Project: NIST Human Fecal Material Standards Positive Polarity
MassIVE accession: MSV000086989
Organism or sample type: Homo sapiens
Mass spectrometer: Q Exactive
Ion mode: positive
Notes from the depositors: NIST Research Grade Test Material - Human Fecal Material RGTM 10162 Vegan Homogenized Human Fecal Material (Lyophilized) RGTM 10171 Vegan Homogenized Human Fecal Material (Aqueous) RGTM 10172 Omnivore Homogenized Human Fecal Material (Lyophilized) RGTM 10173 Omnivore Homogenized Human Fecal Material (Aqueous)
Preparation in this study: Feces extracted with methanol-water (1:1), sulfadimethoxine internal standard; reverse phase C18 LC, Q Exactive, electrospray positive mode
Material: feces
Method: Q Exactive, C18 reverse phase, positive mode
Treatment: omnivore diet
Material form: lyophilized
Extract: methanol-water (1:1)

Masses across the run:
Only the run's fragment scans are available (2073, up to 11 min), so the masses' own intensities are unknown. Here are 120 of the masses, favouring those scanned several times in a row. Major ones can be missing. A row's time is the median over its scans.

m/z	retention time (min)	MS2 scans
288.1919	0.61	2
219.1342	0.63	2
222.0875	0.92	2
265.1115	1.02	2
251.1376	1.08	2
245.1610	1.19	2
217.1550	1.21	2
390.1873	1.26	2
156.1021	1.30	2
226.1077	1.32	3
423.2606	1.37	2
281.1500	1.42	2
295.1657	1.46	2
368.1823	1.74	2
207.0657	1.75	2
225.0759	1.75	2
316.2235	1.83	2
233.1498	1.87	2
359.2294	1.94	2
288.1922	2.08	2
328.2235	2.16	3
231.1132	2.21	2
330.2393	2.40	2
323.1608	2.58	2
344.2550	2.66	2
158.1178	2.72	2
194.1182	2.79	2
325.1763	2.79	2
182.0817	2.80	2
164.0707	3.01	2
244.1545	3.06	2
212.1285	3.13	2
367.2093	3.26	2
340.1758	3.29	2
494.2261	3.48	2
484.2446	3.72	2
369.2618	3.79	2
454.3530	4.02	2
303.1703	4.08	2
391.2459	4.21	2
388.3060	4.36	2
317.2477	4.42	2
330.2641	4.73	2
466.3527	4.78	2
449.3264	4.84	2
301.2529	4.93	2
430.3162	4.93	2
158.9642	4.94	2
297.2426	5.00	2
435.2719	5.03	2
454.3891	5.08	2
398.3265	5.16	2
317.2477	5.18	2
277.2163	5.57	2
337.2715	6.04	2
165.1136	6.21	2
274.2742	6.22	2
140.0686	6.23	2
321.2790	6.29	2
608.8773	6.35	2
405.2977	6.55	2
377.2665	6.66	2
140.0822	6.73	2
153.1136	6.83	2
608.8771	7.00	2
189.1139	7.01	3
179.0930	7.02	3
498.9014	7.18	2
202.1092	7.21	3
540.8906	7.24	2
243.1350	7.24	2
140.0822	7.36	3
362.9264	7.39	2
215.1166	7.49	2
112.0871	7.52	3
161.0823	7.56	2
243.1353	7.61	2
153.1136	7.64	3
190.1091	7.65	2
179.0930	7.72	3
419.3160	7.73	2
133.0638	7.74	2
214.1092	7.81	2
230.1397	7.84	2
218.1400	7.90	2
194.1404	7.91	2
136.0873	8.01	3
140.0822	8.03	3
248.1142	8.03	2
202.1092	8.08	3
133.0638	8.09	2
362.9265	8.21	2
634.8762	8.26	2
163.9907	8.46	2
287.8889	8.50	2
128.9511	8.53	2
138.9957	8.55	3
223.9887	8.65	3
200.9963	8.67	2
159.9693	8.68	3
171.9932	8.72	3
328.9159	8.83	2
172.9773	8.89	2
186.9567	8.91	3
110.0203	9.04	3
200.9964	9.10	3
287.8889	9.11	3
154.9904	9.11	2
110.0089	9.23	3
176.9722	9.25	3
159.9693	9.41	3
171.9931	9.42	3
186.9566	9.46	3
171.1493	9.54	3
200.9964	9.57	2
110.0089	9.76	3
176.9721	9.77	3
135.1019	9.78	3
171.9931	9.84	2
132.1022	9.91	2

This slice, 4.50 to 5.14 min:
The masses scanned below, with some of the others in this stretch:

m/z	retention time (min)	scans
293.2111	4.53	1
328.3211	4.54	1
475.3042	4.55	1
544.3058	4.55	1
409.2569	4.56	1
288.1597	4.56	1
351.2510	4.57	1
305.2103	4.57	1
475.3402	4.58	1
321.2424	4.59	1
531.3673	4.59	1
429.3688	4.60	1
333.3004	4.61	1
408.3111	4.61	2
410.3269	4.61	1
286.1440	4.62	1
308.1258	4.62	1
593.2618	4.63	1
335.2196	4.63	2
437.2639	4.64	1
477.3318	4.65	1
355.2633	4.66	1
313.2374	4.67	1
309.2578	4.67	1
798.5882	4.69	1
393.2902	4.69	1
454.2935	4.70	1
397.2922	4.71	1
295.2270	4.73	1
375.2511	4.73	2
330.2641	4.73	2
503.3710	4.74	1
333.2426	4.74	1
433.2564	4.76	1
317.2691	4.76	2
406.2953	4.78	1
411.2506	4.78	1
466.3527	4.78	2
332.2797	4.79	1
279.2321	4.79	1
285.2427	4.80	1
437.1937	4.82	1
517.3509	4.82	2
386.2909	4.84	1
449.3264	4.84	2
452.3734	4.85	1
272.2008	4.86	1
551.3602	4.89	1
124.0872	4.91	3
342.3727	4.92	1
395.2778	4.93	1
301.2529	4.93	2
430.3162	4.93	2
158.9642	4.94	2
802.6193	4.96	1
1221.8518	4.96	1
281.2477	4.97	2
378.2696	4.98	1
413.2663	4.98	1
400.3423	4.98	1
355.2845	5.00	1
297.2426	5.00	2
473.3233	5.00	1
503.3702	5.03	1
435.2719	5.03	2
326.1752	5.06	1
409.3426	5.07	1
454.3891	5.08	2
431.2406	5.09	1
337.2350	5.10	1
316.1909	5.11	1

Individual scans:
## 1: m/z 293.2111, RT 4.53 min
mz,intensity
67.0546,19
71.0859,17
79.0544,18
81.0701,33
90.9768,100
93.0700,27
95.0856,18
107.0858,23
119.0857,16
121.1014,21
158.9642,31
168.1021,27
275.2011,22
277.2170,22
Composition C18H29O3+; not identified further. A better scan would help confirm this.
Assigned peaks:
m/z 67.0546 C5H7+
m/z 71.0859 C5H11+
m/z 79.0544 C6H7+
m/z 81.0701 C6H9+
m/z 93.0700 C7H9+
m/z 95.0856 C7H11+ loss of C11H18O3
m/z 107.0858 C8H11+ loss of C10H18O3
m/z 119.0857 C9H11+ loss of C9H18O3
m/z 121.1014 C9H13+ loss of C9H16O3
m/z 275.2011 C18H27O2+ loss of H2O

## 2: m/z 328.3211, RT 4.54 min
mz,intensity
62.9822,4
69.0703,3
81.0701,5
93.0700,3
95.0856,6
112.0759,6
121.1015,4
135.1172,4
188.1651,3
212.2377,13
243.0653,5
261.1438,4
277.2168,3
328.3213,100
Ion C20H42NO2+, likely [M]+ of C20H42NO2; structure open.
Assigned peaks:
m/z 69.0703 C5H9+
m/z 81.0701 C6H9+
m/z 93.0700 C7H9+
m/z 95.0856 C7H11+
m/z 112.0759 C6H10NO+
m/z 121.1015 C9H13+
m/z 135.1172 C10H15+
m/z 188.1651 C10H22NO2+ loss of C10H20
m/z 212.2377 C14H30N+ loss of C6H12O2
m/z 328.3213 C20H42NO2+ precursor

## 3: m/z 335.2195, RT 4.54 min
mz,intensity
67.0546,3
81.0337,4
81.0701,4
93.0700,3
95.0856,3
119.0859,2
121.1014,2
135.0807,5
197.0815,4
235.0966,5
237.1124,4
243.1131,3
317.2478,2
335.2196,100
Ion C18H32NaO4+, likely [M+Na]+ of C18H32O4; structure open. A better scan would help confirm this.
Assigned peaks:
m/z 67.0546 C5H7+
m/z 81.0337 C5H5O+
m/z 81.0701 C6H9+
m/z 93.0700 C7H9+
m/z 95.0856 C7H11+
m/z 119.0859 C9H11+
m/z 121.1014 C9H13+
m/z 135.0807 C9H11O+
m/z 335.2196 C18H32NaO4+ precursor

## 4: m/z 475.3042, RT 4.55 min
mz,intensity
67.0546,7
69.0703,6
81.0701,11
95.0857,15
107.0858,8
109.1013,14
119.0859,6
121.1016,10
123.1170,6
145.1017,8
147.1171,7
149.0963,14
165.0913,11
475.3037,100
Small ions: 149.0963 C10H13O+, 147.1171 C11H15+, 145.1017 C11H13+, 123.1170 C9H15+, 121.1016 C9H13+, 119.0859 C9H11+, 109.1013 C8H13+, 107.0858 C8H11+, 95.0857 C7H11+, 81.0701 C6H9+, 69.0703 C5H9+, 67.0546 C5H7+. Formula candidates: C26H44NaO6+ 0.10. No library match.

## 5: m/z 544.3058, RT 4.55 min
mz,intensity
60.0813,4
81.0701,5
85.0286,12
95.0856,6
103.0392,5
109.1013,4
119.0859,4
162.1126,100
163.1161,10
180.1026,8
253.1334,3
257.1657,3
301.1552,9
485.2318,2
Formula candidates: C34H42NO5+ 0.56. Under C34H42NO5+: peaks explained: 180.1026 C10H14NO2+, 162.1126 C7H16NO3+, 103.0392 C4H7O3+, 95.0856 C7H11+, 85.0286 C4H5O2+, 81.0701 C6H9+. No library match.

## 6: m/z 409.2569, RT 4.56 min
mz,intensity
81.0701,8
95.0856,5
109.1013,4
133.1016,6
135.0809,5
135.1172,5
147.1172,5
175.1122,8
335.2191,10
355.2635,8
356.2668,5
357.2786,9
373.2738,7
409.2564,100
Tentative composition C21H38NaO6+. This ion alone may not settle the call.
Assigned peaks:
m/z 81.0701 C6H9+
m/z 95.0856 C7H11+
m/z 109.1013 C8H13+
m/z 133.1016 C10H13+
m/z 135.0809 C9H11O+
m/z 135.1172 C10H15+
m/z 147.1172 C11H15+
m/z 175.1122 C12H15O+
m/z 335.2191 C18H32NaO4+ loss of C3H6O2
m/z 409.2564 C21H38NaO6+ precursor

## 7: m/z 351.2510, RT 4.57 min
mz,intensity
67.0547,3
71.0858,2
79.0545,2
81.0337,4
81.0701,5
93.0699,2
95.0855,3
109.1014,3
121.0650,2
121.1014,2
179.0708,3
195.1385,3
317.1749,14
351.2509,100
Ion C19H36NaO4+, likely [M+Na]+ of C19H36O4; structure open.
Ranked candidates for C19H36O4 [M+Na]+:
Avocadene 1-acetate, C=CCCCCCCCCCCCC(O)CC(O)COC(C)=O, p=14%
none of these, p=86%
Assigned peaks:
m/z 67.0547 C5H7+
m/z 71.0858 C5H11+
m/z 79.0545 C6H7+
m/z 81.0337 C5H5O+
m/z 81.0701 C6H9+
m/z 93.0699 C7H9+
m/z 95.0855 C7H11+
m/z 109.1014 C8H13+
m/z 121.0650 C8H9O+
m/z 121.1014 C9H13+
m/z 195.1385 C12H19O2+
m/z 351.2509 C19H36NaO4+ precursor

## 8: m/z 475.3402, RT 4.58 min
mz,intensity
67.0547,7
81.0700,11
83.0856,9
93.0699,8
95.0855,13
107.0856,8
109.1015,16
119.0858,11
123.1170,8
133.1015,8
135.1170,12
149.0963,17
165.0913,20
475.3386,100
Small ions: 165.0913 C10H13O2+, 149.0963 C10H13O+, 135.1170 C10H15+, 133.1015 C10H13+, 123.1170 C9H15+, 119.0858 C9H11+, 109.1015 C8H13+, 107.0856 C8H11+, 95.0855 C7H11+, 93.0699 C7H9+, 83.0856 C6H11+, 81.0700 C6H9+, 67.0547 C5H7+. Formula: undetermined. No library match.

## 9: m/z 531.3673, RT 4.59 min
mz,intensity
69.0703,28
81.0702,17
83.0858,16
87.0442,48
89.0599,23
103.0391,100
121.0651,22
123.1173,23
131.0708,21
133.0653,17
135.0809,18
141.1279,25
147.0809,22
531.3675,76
Small ions: 141.1279 C9H17O+, 135.0809 C9H11O+, 131.0708 C6H11O3+, 123.1173 C9H15+, 121.0651 C8H9O+, 103.0391 C4H7O3+, 89.0599 C4H9O2+, 87.0442 C4H7O2+, 83.0858 C6H11+, 81.0702 C6H9+, 69.0703 C5H9+. Commonly read as 89.0599 (polyethylene glycol unit), though other structures fit. Formula: undetermined. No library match.

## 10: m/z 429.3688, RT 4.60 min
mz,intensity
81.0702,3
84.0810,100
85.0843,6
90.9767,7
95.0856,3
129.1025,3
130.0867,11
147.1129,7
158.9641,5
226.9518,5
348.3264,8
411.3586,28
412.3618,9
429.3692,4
Tentatively 6-amino-2-(12-hydroxyoctadecanoylamino)hexanoic acid, CCCCCCC(O)CCCCCCCCCCC(=O)NC(CCCCN)C(=O)O or a related isomer (C24H48N2O4, [M+H]+). Class: Carboxylic acids and derivatives.
Ranked candidates for C24H48N2O4 [M+H]+:
6-amino-2-(12-hydroxyoctadecanoylamino)hexanoic acid, CCCCCCC(O)CCCCCCCCCCC(=O)NC(CCCCN)C(=O)O, p=26%
CCCCCCC(O)CCCCCCCCCCC(=O)NCCCCC(N)C(=O)O (in silico), p=3%
none of these, p=71%
Assigned peaks:
m/z 84.0810 C5H10N+
m/z 130.0867 C6H12NO2+
m/z 147.1129 C6H15N2O2+
m/z 348.3264 C23H42NO+
m/z 411.3586 C24H47N2O3+ loss of H2O
m/z 429.3692 C24H49N2O4+ precursor

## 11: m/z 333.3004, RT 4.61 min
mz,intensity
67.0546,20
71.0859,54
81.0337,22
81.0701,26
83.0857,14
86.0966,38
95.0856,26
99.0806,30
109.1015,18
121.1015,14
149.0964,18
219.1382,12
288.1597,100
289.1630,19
Small ions: 121.1015 C9H13+, 109.1015 C8H13+, 99.0806 C6H11O+, 95.0856 C7H11+, 86.0966 C5H12N+, 83.0857 C6H11+, 81.0701 C6H9+, 81.0337 C5H5O+, 71.0859 C5H11+, 67.0546 C5H7+. Commonly read as 86.0966 (leucine or isoleucine immonium), though other structures fit. Formula: undetermined. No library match.

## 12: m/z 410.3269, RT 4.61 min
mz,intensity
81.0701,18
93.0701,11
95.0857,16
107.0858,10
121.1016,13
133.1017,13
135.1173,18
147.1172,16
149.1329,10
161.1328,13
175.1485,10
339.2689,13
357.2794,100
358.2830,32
Ion C24H44NO4+, likely [M+NH4]+ of C24H40O4; structure open. Class: Steroids and steroid derivatives.
Ranked candidates for C24H40O4 [M+NH4]+:
Deoxycholic acid, CC(CCC(=O)O)C1CCC2C3CCC4CC(O)CCC4(C)C3CC(O)C12C, p=26%
Hyodeoxycholic acid, CC(CCC(=O)O)C1CCC2C3CC(O)C4CC(O)CCC4(C)C3CCC12C, p=9%
CC(CCC(=O)O)C1CCC2C3CCC4CC(O)CCC4(C)C3C(O)CC12C, p=5%
Avideoxycholic acid, CC(CCC(=O)O)C1C(O)CC2C3CCC4CC(O)CCC4(C)C3CCC21C, p=4%
1beta,3alpha-Dihydroxy-5beta-cholan-24-oic Acid, CC(CCC(=O)O)C1CCC2C3CCC4CC(O)CC(O)C4(C)C3CCC12C, p=3%
none of these, p=53%
Assigned peaks:
m/z 81.0701 C6H9+
m/z 93.0701 C7H9+
m/z 95.0857 C7H11+
m/z 107.0858 C8H11+
m/z 121.1016 C9H13+
m/z 133.1017 C10H13+
m/z 135.1173 C10H15+
m/z 147.1172 C11H15+
m/z 149.1329 C11H17+
m/z 161.1328 C12H17+
m/z 175.1485 C13H19+
m/z 339.2689 C24H35O+
m/z 357.2794 C24H37O2+ loss of 2 H2O + NH3

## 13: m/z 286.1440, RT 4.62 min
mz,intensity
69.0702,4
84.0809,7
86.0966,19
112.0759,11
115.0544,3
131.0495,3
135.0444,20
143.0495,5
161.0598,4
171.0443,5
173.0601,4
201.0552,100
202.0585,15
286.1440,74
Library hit: Piperine; C17H19NO3; [M+H]+; O=C(C=CC=Cc1ccc2c(c1)OCO2)N1CCCCC1. No standard was run, so an isomer is possible. Class: Alkaloids and derivatives.
Assigned peaks:
m/z 69.0702 C5H9+
m/z 84.0809 C5H10N+ tetrahydropyridinium (piperidine type)
m/z 86.0966 C5H12N+ from *N1CCCCC1
m/z 112.0759 C6H10NO+ from *C(=O)N1CCCCC1
m/z 115.0544 C9H7+ loss of C8H13NO3
m/z 135.0444 C8H7O2+ loss of C9H13NO
m/z 143.0495 C10H7O+ loss of C7H13NO2
m/z 171.0443 C11H7O2+ loss of C6H13NO
m/z 173.0601 C11H9O2+ from *C=CC=Cc1ccc2c(c1)OCO2
m/z 201.0552 C12H9O3+ from *C(=O)C=CC=Cc1ccc2c(c1)OCO2
m/z 286.1440 C17H20NO3+ precursor

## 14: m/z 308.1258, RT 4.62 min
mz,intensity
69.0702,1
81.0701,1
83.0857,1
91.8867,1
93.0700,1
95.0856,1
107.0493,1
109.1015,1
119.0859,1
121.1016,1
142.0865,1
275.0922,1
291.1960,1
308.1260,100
Elutes with scan 13, and together they fit one molecule, C17H19NO3, as [M+H]+ there and [M+Na]+ here. [M+Na]+ of C17H19NO3, probably Piperine, O=C(C=CC=Cc1ccc2c(c1)OCO2)N1CCCCC1. Class: Benzodioxoles. This ion alone may not settle the call.
Assigned peaks:
m/z 69.0702 C5H9+
m/z 81.0701 C6H9+
m/z 83.0857 C6H11+
m/z 93.0700 C7H9+
m/z 95.0856 C7H11+
m/z 107.0493 C7H7O+
m/z 109.1015 C8H13+ loss of C9H6NNaO3
m/z 119.0859 C9H11+ loss of C8H8NNaO3
m/z 121.1016 C9H13+ loss of C8H6NNaO3
m/z 142.0865 C7H12NO2+ loss of C10H7NaO
m/z 308.1260 C17H19NNaO3+ precursor

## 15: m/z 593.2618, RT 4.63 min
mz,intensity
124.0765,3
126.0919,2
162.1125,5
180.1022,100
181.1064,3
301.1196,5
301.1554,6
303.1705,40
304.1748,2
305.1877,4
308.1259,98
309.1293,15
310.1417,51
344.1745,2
Elutes with scan 13, and the two masses fit one molecule, C17H19NO3, as [M+H]+ there and [2M+Na]+ here. So this ion is probably C34H38N2NaO6+.
Assigned peaks:
m/z 162.1125 C7H16NO3+
m/z 180.1022 C10H14NO2+
m/z 301.1554 C17H21N2O3+
m/z 303.1705 C17H23N2O3+
m/z 308.1259 C17H19NNaO3+
m/z 310.1417 C17H21NNaO3+

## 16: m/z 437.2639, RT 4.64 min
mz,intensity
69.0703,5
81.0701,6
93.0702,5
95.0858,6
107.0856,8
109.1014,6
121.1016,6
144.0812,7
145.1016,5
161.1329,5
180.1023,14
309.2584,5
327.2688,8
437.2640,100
Comes out with scan 12, and together they fit one molecule, C24H40O4, as [M+NH4]+ there and [M+2Na-H]+ here. Without that clue: Small ions: 161.1329 C12H17+, 145.1016 C11H13+, 144.0812 C10H10N+, 121.1016 C9H13+, 109.1014 C8H13+, 107.0856 C8H11+, 95.0858 C7H11+, 93.0702 C7H9+, 81.0701 C6H9+, 69.0703 C5H9+. Formula: undetermined. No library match.

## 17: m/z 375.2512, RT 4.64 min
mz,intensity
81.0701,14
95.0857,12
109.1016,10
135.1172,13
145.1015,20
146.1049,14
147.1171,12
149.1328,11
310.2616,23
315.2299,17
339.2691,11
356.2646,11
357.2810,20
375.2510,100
Tentative composition C21H36NaO4+. A better scan would help confirm this.
Assigned peaks:
m/z 81.0701 C6H9+
m/z 95.0857 C7H11+
m/z 109.1016 C8H13+
m/z 135.1172 C10H15+
m/z 145.1015 C11H13+
m/z 147.1171 C11H15+
m/z 149.1328 C11H17+
m/z 315.2299 C19H32NaO2+ loss of C2H4O2
m/z 375.2510 C21H36NaO4+ precursor

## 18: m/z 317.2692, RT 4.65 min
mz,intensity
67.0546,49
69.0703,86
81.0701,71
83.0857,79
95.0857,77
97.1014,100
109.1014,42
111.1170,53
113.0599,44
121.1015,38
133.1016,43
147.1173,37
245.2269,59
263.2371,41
[M+H]+ of C18H36O4; probably 9,10-Dihydroxystearic acid, CCCCCCCCC(O)C(O)CCCCCCCC(=O)O or a near isomer. Class: Fatty Acyls.
Assigned peaks:
m/z 67.0546 C5H7+
m/z 69.0703 C5H9+
m/z 81.0701 C6H9+
m/z 83.0857 C6H11+
m/z 95.0857 C7H11+
m/z 97.1014 C7H13+
m/z 109.1014 C8H13+
m/z 111.1170 C8H15+
m/z 113.0599 C6H9O2+
m/z 121.1015 C9H13+
m/z 133.1016 C10H13+
m/z 147.1173 C11H15+
m/z 245.2269 C18H29+
m/z 263.2371 C18H31O+ loss of 3 H2O

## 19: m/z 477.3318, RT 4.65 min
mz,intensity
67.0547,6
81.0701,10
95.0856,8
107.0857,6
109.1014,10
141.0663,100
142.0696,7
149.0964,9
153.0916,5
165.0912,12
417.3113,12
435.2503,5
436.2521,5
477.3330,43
Mass differences fit C2H4O2 to 417.3113. Small ions: 153.0916 C9H13O2+, 149.0964 C10H13O+, 141.0663 C6H9N2O2+, 109.1014 C8H13+, 107.0857 C8H11+, 95.0856 C7H11+, 81.0701 C6H9+, 67.0547 C5H7+. Formula candidates: C27H45N2O5+ 0.32. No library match.

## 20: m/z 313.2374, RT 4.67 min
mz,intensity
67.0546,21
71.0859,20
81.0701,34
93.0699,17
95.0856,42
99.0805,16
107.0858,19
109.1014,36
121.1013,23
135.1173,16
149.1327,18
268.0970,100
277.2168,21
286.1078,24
Elutes with scan 3, and together they fit one molecule, C18H32O4, as [M+Na]+ there and [M+H]+ here. That would make the ion C18H33O4+.
Assigned peaks:
m/z 67.0546 C5H7+
m/z 71.0859 C5H11+
m/z 81.0701 C6H9+
m/z 93.0699 C7H9+
m/z 95.0856 C7H11+
m/z 99.0805 C6H11O+
m/z 107.0858 C8H11+
m/z 109.1014 C8H13+
m/z 121.1013 C9H13+ loss of C9H20O4
m/z 135.1173 C10H15+ loss of C8H18O4
m/z 149.1327 C11H17+ loss of C7H16O4
m/z 277.2168 C18H29O2+ loss of 2 H2O

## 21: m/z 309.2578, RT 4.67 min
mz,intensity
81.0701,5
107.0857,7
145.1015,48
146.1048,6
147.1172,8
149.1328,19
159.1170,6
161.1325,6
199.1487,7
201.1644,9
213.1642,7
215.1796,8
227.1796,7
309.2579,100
Tentative composition C23H33+. Possibly formed in the source.
Assigned peaks:
m/z 81.0701 C6H9+
m/z 107.0857 C8H11+
m/z 145.1015 C11H13+ loss of C12H20
m/z 147.1172 C11H15+ loss of C12H18
m/z 149.1328 C11H17+ loss of C12H16
m/z 159.1170 C12H15+ loss of C11H18
m/z 161.1325 C12H17+ loss of C11H16
m/z 199.1487 C15H19+ loss of C8H14
m/z 201.1644 C15H21+ loss of C8H12
m/z 213.1642 C16H21+ loss of C7H12
m/z 215.1796 C16H23+ loss of C7H10
m/z 227.1796 C17H23+ loss of C6H10
m/z 309.2579 C23H33+ precursor

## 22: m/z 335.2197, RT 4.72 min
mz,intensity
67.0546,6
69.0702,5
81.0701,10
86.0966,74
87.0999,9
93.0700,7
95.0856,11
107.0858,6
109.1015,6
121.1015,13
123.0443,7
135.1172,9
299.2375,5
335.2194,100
Small ions: 135.1172 C10H15+, 123.0443 C7H7O2+, 121.1015 C9H13+, 109.1015 C8H13+, 107.0858 C8H11+, 95.0856 C7H11+, 93.0700 C7H9+, 86.0966 C5H12N+, 81.0701 C6H9+, 69.0702 C5H9+, 67.0546 C5H7+. Commonly read as 86.0966 (leucine or isoleucine immonium), though other structures fit. Formula: undetermined. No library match.

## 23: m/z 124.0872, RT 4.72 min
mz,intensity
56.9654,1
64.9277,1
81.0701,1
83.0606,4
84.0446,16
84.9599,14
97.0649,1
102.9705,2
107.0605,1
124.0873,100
Tentative composition C6H10N3+.

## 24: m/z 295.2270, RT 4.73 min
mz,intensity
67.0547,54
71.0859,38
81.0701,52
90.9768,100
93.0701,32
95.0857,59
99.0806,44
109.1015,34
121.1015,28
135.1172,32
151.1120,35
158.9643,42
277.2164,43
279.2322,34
Ion C18H31O3+, likely [M+H]+ of C18H30O3; structure open.
Assigned peaks:
m/z 67.0547 C5H7+
m/z 71.0859 C5H11+
m/z 81.0701 C6H9+
m/z 93.0701 C7H9+
m/z 95.0857 C7H11+
m/z 99.0806 C6H11O+ loss of C12H20O2
m/z 109.1015 C8H13+ loss of C10H18O3
m/z 121.1015 C9H13+ loss of C9H18O3
m/z 135.1172 C10H15+ loss of C8H16O3
m/z 151.1120 C10H15O+ loss of C8H16O2
m/z 277.2164 C18H29O2+ loss of H2O

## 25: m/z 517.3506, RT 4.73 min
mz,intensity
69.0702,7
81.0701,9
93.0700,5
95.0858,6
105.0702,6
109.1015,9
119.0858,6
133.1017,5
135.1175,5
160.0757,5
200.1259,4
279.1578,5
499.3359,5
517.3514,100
Ion C29H50NaO6+, likely [M+Na]+ of C29H50O6; structure open. This ion alone may not settle the call.
Assigned peaks:
m/z 69.0702 C5H9+
m/z 81.0701 C6H9+
m/z 93.0700 C7H9+
m/z 95.0858 C7H11+
m/z 105.0702 C8H9+
m/z 109.1015 C8H13+
m/z 119.0858 C9H11+
m/z 133.1017 C10H13+
m/z 135.1175 C10H15+
m/z 279.1578 C14H24NaO4+
m/z 517.3514 C29H50NaO6+ precursor

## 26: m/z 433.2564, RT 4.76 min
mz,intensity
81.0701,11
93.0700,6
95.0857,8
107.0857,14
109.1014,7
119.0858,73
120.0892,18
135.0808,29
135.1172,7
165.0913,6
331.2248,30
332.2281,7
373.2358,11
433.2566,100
Ion C23H38NaO6+, likely [M+Na]+ of C23H38O6; structure open.
Assigned peaks:
m/z 81.0701 C6H9+
m/z 93.0700 C7H9+
m/z 95.0857 C7H11+
m/z 107.0857 C8H11+
m/z 109.1014 C8H13+
m/z 119.0858 C9H11+
m/z 135.0808 C9H11O+
m/z 135.1172 C10H15+
m/z 165.0913 C10H13O2+
m/z 331.2248 C19H32NaO3+ loss of C4H6O3
m/z 373.2358 C21H34NaO4+ loss of C2H4O2
m/z 433.2566 C23H38NaO6+ precursor

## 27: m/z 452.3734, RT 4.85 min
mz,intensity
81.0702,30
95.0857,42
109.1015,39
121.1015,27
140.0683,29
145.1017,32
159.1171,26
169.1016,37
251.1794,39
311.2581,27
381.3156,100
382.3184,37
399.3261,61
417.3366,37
Ion C27H50NO4+, likely [M+NH4]+ of C27H46O4; structure open. Class: Steroids and steroid derivatives.
Assigned peaks:
m/z 81.0702 C6H9+
m/z 95.0857 C7H11+
m/z 109.1015 C8H13+
m/z 121.1015 C9H13+
m/z 145.1017 C11H13+
m/z 159.1171 C12H15+
m/z 169.1016 C13H13+
m/z 311.2581 C19H35O3+ loss of C8H15NO
m/z 381.3156 C27H41O+
m/z 399.3261 C27H43O2+ loss of 2 H2O + NH3
m/z 417.3366 C27H45O3+ loss of H2O + NH3

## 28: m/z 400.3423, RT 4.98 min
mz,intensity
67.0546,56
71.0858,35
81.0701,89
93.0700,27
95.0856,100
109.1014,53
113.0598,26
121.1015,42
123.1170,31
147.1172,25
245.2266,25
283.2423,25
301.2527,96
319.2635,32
Composition C23H46NO4+; not identified further.
Assigned peaks:
m/z 67.0546 C5H7+
m/z 71.0858 C5H11+
m/z 81.0701 C6H9+
m/z 93.0700 C7H9+
m/z 95.0856 C7H11+
m/z 109.1014 C8H13+
m/z 113.0598 C6H9O2+
m/z 121.1015 C9H13+
m/z 123.1170 C9H15+
m/z 147.1172 C11H15+
m/z 283.2423 C21H31+
m/z 301.2527 C21H33O+
m/z 319.2635 C21H35O2+

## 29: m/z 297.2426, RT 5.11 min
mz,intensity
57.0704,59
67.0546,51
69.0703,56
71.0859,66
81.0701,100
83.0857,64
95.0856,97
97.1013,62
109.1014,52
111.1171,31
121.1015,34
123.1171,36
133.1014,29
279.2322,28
Composition C18H33O3+; not identified further.
Assigned peaks:
m/z 57.0704 C4H9+
m/z 67.0546 C5H7+
m/z 69.0703 C5H9+
m/z 71.0859 C5H11+
m/z 81.0701 C6H9+
m/z 83.0857 C6H11+
m/z 95.0856 C7H11+
m/z 97.1013 C7H13+
m/z 109.1014 C8H13+ loss of C10H20O3
m/z 111.1171 C8H15+ loss of C10H18O3
m/z 121.1015 C9H13+ loss of C9H20O3
m/z 123.1171 C9H15+ loss of C9H18O3
m/z 133.1014 C10H13+
m/z 279.2322 C18H31O2+ loss of H2O

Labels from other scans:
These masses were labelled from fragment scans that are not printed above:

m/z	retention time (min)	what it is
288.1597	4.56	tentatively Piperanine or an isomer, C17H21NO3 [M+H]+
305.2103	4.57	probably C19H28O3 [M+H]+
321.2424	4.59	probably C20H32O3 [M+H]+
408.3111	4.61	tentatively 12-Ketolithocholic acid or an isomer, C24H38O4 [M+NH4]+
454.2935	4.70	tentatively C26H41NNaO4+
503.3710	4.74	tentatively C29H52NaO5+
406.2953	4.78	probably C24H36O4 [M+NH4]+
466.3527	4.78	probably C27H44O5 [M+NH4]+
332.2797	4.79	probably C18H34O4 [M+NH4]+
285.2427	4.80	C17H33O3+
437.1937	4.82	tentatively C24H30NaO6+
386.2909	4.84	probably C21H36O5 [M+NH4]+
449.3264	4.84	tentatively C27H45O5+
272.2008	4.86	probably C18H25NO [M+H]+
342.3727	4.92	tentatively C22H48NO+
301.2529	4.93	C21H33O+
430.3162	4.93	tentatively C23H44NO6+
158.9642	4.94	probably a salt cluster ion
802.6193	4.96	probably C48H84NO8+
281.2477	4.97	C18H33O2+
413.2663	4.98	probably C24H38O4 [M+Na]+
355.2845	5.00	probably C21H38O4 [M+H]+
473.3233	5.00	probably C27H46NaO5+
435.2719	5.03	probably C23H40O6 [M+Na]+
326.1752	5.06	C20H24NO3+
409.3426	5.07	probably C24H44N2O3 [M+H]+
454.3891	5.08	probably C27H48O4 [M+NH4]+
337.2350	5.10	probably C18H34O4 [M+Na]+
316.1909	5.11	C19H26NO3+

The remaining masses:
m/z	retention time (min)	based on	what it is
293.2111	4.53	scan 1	probably C18H29O3+
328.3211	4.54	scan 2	probably C20H42NO2 [M]+
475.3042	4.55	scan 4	unknown
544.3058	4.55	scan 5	unknown
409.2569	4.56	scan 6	tentatively C21H38NaO6+
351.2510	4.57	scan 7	probably C19H36O4 [M+Na]+
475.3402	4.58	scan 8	unknown
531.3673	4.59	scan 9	unknown
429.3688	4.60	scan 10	tentatively 6-amino-2-(12-hydroxyoctadecanoylamino)hexanoic acid or an isomer, C24H48N2O4 [M+H]+
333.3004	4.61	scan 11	unknown
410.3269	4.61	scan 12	probably C24H40O4 [M+NH4]+
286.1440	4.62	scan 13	putatively Piperine, C17H19NO3 [M+H]+
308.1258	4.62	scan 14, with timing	probably [M+Na]+ of the molecule that gives 286.1440 (putatively Piperine)
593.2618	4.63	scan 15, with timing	probably [2M+Na]+ of the molecule that gives 286.1440 (putatively Piperine)
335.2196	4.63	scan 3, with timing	probably [M+Na]+ of the molecule that gives 313.2374 (C18H32O4)
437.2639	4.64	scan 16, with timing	probably [M+2Na-H]+ of the molecule that gives 410.3269 (C24H40O4)
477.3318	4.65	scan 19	unknown
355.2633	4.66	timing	probably [M+H-2H2O]+ of the molecule that gives 408.3111 (tentatively 12-Ketolithocholic acid or an isomer)
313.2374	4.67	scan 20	probably C18H32O4 [M+H]+
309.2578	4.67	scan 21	tentatively C23H33+
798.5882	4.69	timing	probably [2M+NH4]+ of the molecule that gives 408.3111 (tentatively 12-Ketolithocholic acid or an isomer)
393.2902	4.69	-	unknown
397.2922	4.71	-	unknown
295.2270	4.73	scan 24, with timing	probably [M+H-H2O]+ of the molecule that gives 313.2374 (C18H32O4)
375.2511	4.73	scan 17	tentatively C21H36NaO4+
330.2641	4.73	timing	probably [M+NH4]+ of the molecule that gives 313.2374 (C18H32O4)
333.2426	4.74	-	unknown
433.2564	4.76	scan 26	probably C23H38O6 [M+Na]+
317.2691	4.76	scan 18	likely 9,10-Dihydroxystearic acid or an isomer, C18H36O4 [M+H]+
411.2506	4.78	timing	probably [M+Na]+ of the molecule that gives 406.2953 (C24H36O4)
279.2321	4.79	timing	probably [M+H-2H2O]+ of the molecule that gives 332.2797 (C18H34O4)
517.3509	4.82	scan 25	probably C29H50O6 [M+Na]+
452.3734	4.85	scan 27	probably C27H46O4 [M+NH4]+
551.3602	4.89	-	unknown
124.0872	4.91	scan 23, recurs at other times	tentatively C6H10N3+ (perhaps background, or a peak's tail)
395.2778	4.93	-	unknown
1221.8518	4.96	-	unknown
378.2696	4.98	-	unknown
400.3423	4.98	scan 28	C23H46NO4+
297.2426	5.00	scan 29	C18H33O3+
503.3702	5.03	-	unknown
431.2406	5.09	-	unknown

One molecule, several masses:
- At 4.61 min, 3 masses probably come from one molecule, tentatively 12-Ketolithocholic acid or an isomer (C24H38O4): 408.3111 [M+NH4]+, 355.2633 [M+H-2H2O]+ and 798.5882 [2M+NH4]+.
- At 4.61 min, 2 masses probably come from one molecule, C24H40O4: 410.3269 [M+NH4]+ and 437.2639 [M+2Na-H]+.
- At 4.62 min, 3 masses probably come from one molecule, putatively Piperine (C17H19NO3): 286.1440 [M+H]+, 308.1258 [M+Na]+ and 593.2618 [2M+Na]+.
- At 4.67 min, 4 masses probably come from one molecule, C18H32O4: 313.2374 [M+H]+, 335.2196 [M+Na]+, 330.2641 [M+NH4]+ and 295.2270 [M+H-H2O]+.
- At 4.78 min, 2 masses probably come from one molecule, C24H36O4: 406.2953 [M+NH4]+ and 411.2506 [M+Na]+.
- At 4.79 min, 2 masses probably come from one molecule, C18H34O4: 332.2797 [M+NH4]+ and 279.2321 [M+H-2H2O]+.